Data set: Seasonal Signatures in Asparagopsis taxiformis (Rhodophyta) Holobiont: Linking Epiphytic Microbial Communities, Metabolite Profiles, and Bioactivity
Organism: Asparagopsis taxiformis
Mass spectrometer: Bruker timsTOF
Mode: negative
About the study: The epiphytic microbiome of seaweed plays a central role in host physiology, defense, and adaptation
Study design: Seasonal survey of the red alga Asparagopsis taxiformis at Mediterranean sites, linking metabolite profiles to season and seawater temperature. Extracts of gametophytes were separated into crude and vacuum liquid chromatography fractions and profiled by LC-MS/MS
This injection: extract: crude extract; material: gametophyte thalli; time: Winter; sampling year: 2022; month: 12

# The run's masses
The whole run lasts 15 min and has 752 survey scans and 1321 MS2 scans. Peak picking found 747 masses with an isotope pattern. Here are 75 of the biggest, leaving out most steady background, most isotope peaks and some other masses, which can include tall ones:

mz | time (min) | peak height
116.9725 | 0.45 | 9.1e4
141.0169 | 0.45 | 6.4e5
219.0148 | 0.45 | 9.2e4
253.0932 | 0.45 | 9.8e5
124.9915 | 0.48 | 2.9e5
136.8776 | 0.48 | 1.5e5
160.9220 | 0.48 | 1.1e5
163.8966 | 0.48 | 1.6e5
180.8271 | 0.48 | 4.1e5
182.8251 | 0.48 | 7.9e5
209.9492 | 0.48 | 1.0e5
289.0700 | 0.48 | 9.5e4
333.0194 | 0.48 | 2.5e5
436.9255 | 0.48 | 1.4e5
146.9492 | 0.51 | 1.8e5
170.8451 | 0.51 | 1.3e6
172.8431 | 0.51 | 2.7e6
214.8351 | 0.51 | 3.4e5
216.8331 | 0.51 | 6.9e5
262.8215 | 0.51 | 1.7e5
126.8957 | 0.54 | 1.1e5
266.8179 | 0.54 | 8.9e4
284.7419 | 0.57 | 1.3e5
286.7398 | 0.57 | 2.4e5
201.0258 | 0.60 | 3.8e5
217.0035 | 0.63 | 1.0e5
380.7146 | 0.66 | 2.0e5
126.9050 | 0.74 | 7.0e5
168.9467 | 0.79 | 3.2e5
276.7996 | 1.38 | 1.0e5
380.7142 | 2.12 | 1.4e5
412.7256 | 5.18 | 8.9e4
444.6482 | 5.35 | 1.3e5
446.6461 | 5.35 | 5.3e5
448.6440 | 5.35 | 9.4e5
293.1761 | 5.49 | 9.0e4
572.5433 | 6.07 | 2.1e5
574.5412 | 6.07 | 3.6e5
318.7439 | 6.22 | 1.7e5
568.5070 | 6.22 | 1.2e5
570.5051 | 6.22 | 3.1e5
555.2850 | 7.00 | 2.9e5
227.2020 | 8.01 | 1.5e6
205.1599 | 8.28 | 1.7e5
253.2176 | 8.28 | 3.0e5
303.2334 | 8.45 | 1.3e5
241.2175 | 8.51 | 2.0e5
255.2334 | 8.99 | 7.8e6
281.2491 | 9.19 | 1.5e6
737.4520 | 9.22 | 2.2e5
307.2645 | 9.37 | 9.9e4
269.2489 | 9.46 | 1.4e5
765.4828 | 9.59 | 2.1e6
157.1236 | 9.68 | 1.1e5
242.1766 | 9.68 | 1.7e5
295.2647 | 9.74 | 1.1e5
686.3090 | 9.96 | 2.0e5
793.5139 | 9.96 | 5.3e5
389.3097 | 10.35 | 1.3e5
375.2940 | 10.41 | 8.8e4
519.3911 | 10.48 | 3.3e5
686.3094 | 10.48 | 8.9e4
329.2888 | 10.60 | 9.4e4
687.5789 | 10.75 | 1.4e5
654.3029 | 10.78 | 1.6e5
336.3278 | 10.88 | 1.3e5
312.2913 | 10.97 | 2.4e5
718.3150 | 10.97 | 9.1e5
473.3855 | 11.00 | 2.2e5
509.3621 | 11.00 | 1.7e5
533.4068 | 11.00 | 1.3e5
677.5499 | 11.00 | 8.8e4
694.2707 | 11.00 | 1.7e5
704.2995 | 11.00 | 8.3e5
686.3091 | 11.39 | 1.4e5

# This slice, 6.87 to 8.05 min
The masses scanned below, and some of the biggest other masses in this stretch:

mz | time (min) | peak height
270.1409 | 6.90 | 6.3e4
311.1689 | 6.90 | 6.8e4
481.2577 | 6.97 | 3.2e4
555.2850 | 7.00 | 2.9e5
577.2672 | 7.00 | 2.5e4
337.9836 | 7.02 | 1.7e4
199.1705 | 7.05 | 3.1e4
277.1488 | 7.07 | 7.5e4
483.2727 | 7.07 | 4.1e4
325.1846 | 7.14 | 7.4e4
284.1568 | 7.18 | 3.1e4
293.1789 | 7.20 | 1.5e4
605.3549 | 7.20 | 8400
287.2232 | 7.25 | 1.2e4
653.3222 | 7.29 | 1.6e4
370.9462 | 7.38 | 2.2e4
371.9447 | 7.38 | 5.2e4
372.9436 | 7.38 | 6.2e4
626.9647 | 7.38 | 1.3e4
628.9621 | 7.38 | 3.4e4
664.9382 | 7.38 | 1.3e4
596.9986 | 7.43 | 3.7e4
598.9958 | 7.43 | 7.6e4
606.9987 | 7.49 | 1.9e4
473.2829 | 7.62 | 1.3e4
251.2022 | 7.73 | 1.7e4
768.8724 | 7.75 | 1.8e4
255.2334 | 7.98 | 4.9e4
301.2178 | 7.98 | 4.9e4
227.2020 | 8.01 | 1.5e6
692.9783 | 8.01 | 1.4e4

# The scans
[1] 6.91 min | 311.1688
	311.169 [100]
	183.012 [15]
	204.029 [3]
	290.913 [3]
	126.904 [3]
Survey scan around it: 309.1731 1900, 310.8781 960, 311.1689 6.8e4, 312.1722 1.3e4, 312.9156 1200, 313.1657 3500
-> C17H27O3S-; most likely C17H28O3S as [M-H]-. No structure assigned.
Peaks:
m/z 183.012 C8H7O3S- (C9H20 lost)
m/z 311.169 C17H27O3S- precursor

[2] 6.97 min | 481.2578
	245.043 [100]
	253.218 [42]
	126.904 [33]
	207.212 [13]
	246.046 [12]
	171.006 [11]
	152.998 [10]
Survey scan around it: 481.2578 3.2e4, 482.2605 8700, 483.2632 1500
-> C22H42O9P-; most likely C22H43O9P as [M-H]-. No structure assigned. Likely class: Glycerophospholipids.
Peaks:
m/z 171.006 C3H8O6P-
m/z 207.212 C15H27-
m/z 245.043 C6H14O8P-
m/z 253.218 C16H29O2-

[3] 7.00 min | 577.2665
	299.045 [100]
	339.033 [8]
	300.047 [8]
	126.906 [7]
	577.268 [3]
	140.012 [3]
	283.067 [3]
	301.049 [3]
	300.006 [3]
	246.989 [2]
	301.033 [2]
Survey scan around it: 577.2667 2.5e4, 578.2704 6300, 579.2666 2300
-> A weak lead: SQMG 16:0, C25H48O11S, [M+Na-2H]-. Another ion of the same compound would help confirm this.
Peaks:
m/z 299.045 C9H15O9S-
m/z 577.268 C25H46NaO11S- precursor

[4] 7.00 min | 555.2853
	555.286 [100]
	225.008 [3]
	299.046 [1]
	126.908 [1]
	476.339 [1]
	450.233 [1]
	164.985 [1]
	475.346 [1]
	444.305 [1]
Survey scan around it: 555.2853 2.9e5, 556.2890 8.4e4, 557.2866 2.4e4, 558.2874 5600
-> Appears at about the same time as scan 3, and together they fit one molecule, C25H48O11S, as [M+Na-2H]- there and [M-H]- here. The ion is then C25H47O11S-.

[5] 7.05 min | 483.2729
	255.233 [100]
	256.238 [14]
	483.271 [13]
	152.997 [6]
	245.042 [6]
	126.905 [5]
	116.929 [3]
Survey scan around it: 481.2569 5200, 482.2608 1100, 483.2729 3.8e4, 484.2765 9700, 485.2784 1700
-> Level 3: LPG 16:0 | C22H45O9P | [M-H]-.
Peaks:
m/z 255.233 C16H31O2-
m/z 483.271 C22H44O9P- precursor

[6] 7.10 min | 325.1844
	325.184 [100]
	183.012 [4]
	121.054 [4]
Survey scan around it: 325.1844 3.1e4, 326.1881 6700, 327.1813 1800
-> C18H29O3S-; most likely C18H30O3S as [M-H]-. No structure assigned. Likely class: Benzene and substituted derivatives. This scan alone may not settle the call.
Possible structures for C18H30O3S [M-H]- (probability):
Dodecylbenzenesulfonic acid, CCCCCCCCCCCCc1ccc(S(=O)(=O)O)cc1 0.39
4-dodecan-3-ylbenzenesulfonic acid, CCCCCCCCCC(CC)c1ccc(S(=O)(=O)O)cc1 0.11
2-dodecylbenzenesulfonic acid, CCCCCCCCCCCCc1ccccc1S(=O)(=O)O 0.08
3-dodecylbenzenesulfonic acid, CCCCCCCCCCCCc1cccc(S(=O)(=O)O)c1 0.04
not listed 0.38
Peaks:
m/z 183.012 C8H7O3S- (C10H22 lost)
m/z 325.184 C18H29O3S- precursor

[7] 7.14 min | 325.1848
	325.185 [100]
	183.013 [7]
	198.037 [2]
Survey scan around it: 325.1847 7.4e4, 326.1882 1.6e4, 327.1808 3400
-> [M-H]- of C18H30O3S; a weak lead is Dodecylbenzenesulfonic acid, CCCCCCCCCCCCc1ccc(S(=O)(=O)O)cc1 or something close to it. This scan alone may not settle the call.
Possible structures for C18H30O3S [M-H]- (probability):
Dodecylbenzenesulfonic acid, CCCCCCCCCCCCc1ccc(S(=O)(=O)O)cc1 0.30
4-dodecan-3-ylbenzenesulfonic acid, CCCCCCCCCC(CC)c1ccc(S(=O)(=O)O)cc1 0.08
2-dodecylbenzenesulfonic acid, CCCCCCCCCCCCc1ccccc1S(=O)(=O)O 0.05
4-(4,6,8-trimethylnonan-2-yl)benzenesulfonic acid, CC(C)CC(C)CC(C)CC(C)c1ccc(S(=O)(=O)O)cc1 0.04
not listed 0.53
Peaks:
m/z 183.013 C8H7O3S- (C10H22 lost)
m/z 325.185 C18H29O3S- precursor

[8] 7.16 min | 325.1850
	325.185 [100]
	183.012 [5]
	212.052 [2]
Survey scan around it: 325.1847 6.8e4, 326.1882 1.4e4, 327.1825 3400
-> C18H29O3S-; most likely C18H30O3S as [M-H]-. No structure assigned. Likely class: Benzene and substituted derivatives. This scan alone may not settle the call.
Possible structures for C18H30O3S [M-H]- (probability):
4-dodecan-3-ylbenzenesulfonic acid, CCCCCCCCCC(CC)c1ccc(S(=O)(=O)O)cc1 0.17
4-dodecan-2-ylbenzenesulfonic acid, CCCCCCCCCCC(C)c1ccc(S(=O)(=O)O)cc1 0.07
Dodecylbenzenesulfonic acid, CCCCCCCCCCCCc1ccc(S(=O)(=O)O)cc1 0.05
not listed 0.71
Peaks:
m/z 183.012 C8H7O3S- (C10H22 lost)
m/z 325.185 C18H29O3S- precursor

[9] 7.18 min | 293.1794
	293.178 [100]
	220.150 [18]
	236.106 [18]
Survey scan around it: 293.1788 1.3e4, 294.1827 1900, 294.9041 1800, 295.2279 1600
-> The ion is C14H29O4S-. This scan alone may not settle the call.
Possible structures for C14H30O4S [M-H]- (probability):
sodium-tetradecyl-sulfate, CCCCC(CC)CCC(CC(C)C)OS(=O)(=O)O 0.31
Myristyl sulfate, CCCCCCCCCCCCCCOS(=O)(=O)O 0.05
not listed 0.64

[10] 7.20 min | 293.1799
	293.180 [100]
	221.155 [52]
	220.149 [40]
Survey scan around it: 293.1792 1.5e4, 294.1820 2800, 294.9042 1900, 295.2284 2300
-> The ion is C14H29O4S-. This scan alone may not settle the call.
Possible structures for C14H30O4S [M-H]- (probability):
sodium-tetradecyl-sulfate, CCCCC(CC)CCC(CC(C)C)OS(=O)(=O)O 0.31
Myristyl sulfate, CCCCCCCCCCCCCCOS(=O)(=O)O 0.05
not listed 0.64
Peaks:
m/z 221.155 C14H21O2-
m/z 293.180 C14H29O4S- precursor

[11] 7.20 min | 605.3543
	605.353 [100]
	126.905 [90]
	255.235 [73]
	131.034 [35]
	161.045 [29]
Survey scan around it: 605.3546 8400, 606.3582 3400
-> Ion formula probably C30H53O12-. This scan alone may not settle the call.

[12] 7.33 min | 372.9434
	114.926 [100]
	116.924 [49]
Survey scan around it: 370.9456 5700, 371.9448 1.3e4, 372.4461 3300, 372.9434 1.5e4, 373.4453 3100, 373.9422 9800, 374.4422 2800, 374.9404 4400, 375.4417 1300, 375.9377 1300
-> Likely multiply charged ion. Another ion of the same compound would help confirm this.

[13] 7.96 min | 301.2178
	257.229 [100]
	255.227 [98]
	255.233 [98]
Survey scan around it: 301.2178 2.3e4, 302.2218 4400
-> C20H29O2-; most likely C20H30O2 as [M-H]-. No structure assigned. Some main peaks are unassigned, so the spectrum may be mixed.

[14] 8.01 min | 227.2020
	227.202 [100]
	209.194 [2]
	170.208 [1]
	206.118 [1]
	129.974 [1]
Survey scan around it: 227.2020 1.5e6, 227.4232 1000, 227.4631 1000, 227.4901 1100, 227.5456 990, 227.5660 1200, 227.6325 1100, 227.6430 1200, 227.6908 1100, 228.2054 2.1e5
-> C14H27O2-; most likely C14H28O2 as [M-H]-. No structure assigned.

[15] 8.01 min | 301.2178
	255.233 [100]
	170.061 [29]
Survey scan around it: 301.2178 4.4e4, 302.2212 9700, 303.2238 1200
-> The ion is C20H29O2-. This scan alone may not settle the call. Some main peaks are unassigned, so the spectrum may be mixed.

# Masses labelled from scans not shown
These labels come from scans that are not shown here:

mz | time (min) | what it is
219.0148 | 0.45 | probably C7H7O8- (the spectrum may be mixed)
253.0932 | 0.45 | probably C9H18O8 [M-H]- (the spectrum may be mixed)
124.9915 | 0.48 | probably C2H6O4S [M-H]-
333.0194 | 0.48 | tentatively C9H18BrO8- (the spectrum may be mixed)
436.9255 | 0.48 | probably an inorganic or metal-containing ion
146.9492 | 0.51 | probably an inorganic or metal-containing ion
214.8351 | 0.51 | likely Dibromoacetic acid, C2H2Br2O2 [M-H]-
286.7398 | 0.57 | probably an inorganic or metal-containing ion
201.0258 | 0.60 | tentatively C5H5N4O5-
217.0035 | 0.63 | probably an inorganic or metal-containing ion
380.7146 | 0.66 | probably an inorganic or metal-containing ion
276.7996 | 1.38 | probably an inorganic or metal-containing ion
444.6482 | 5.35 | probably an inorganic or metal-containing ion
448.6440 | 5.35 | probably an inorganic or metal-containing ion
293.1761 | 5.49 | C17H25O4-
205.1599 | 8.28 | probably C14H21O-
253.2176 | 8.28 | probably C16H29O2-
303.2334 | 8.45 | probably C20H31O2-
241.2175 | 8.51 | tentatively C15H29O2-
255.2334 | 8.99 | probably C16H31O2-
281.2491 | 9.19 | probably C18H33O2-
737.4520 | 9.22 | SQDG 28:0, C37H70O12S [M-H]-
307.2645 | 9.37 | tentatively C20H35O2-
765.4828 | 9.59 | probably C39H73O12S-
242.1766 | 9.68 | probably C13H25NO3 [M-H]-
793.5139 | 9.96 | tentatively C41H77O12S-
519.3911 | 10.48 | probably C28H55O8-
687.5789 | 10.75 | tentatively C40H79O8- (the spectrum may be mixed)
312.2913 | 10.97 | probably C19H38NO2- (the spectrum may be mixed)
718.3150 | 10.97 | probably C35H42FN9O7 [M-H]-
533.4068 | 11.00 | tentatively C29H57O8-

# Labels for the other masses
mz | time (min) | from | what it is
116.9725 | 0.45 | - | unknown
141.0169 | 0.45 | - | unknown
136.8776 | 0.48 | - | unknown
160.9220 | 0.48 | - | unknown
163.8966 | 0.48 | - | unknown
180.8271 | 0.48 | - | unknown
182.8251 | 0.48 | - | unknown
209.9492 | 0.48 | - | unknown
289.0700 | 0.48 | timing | probably [M+Cl]- of the molecule that gives 253.0932 (C9H18O8)
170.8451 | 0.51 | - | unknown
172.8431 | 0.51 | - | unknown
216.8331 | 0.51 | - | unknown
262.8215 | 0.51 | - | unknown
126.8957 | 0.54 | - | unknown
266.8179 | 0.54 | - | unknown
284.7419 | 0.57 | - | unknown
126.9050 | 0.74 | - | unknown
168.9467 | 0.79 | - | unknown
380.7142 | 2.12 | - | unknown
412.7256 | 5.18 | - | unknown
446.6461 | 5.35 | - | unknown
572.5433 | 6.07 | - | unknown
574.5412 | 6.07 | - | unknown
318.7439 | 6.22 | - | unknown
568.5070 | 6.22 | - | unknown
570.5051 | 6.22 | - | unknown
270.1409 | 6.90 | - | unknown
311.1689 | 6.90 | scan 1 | probably C17H28O3S [M-H]-
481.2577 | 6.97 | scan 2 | probably C22H43O9P [M-H]-
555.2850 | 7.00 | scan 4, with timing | probably [M-H]- of the molecule that gives 577.2672 (tentatively SQMG 16:0)
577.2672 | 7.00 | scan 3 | tentatively SQMG 16:0, C25H48O11S [M+Na-2H]-
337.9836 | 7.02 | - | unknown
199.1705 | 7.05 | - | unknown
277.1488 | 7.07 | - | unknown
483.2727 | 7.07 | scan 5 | LPG 16:0, C22H45O9P [M-H]-
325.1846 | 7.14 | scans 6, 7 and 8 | tentatively Dodecylbenzenesulfonic acid or an isomer, C18H30O3S [M-H]-, usually a lab contaminant
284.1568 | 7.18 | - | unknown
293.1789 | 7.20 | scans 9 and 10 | probably C14H29O4S-
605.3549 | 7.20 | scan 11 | tentatively C30H53O12-
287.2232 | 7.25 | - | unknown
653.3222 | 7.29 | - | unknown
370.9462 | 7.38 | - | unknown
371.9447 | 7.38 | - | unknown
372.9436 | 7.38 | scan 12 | probably a multiply charged ion
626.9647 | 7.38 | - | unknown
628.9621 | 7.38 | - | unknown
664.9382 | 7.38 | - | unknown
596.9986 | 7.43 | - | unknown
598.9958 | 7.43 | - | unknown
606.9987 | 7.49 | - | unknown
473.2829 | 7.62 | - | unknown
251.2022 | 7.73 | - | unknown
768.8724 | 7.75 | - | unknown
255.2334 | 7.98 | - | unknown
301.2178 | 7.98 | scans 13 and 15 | probably C20H30O2 [M-H]- (the spectrum may be mixed)
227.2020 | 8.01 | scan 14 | probably C14H28O2 [M-H]-
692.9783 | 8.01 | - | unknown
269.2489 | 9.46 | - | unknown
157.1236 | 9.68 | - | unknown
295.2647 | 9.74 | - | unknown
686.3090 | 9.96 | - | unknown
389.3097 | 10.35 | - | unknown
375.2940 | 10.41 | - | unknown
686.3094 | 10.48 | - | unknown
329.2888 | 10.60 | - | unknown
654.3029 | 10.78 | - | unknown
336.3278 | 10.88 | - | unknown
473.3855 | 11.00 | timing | probably [M-H]- of the molecule that gives 533.4068 (tentatively C27H54O6)
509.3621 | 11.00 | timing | probably [M+Cl]- of the molecule that gives 533.4068 (tentatively C27H54O6)
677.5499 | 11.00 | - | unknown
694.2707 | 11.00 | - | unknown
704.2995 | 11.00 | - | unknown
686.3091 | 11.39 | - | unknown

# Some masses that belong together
- At 0.45 min, 2 masses probably come from one molecule, C9H18O8: 253.0932 [M-H]- and 289.0700 [M+Cl]-.
- At 7.00 min, 2 masses probably come from one molecule, tentatively SQMG 16:0 (C25H48O11S): 577.2672 [M+Na-2H]- and 555.2850 [M-H]-.
- At 11.00 min, 3 masses probably come from one molecule, C27H54O6: 533.4068 [M+CH3COO]-, 473.3855 [M-H]- and 509.3621 [M+Cl]-.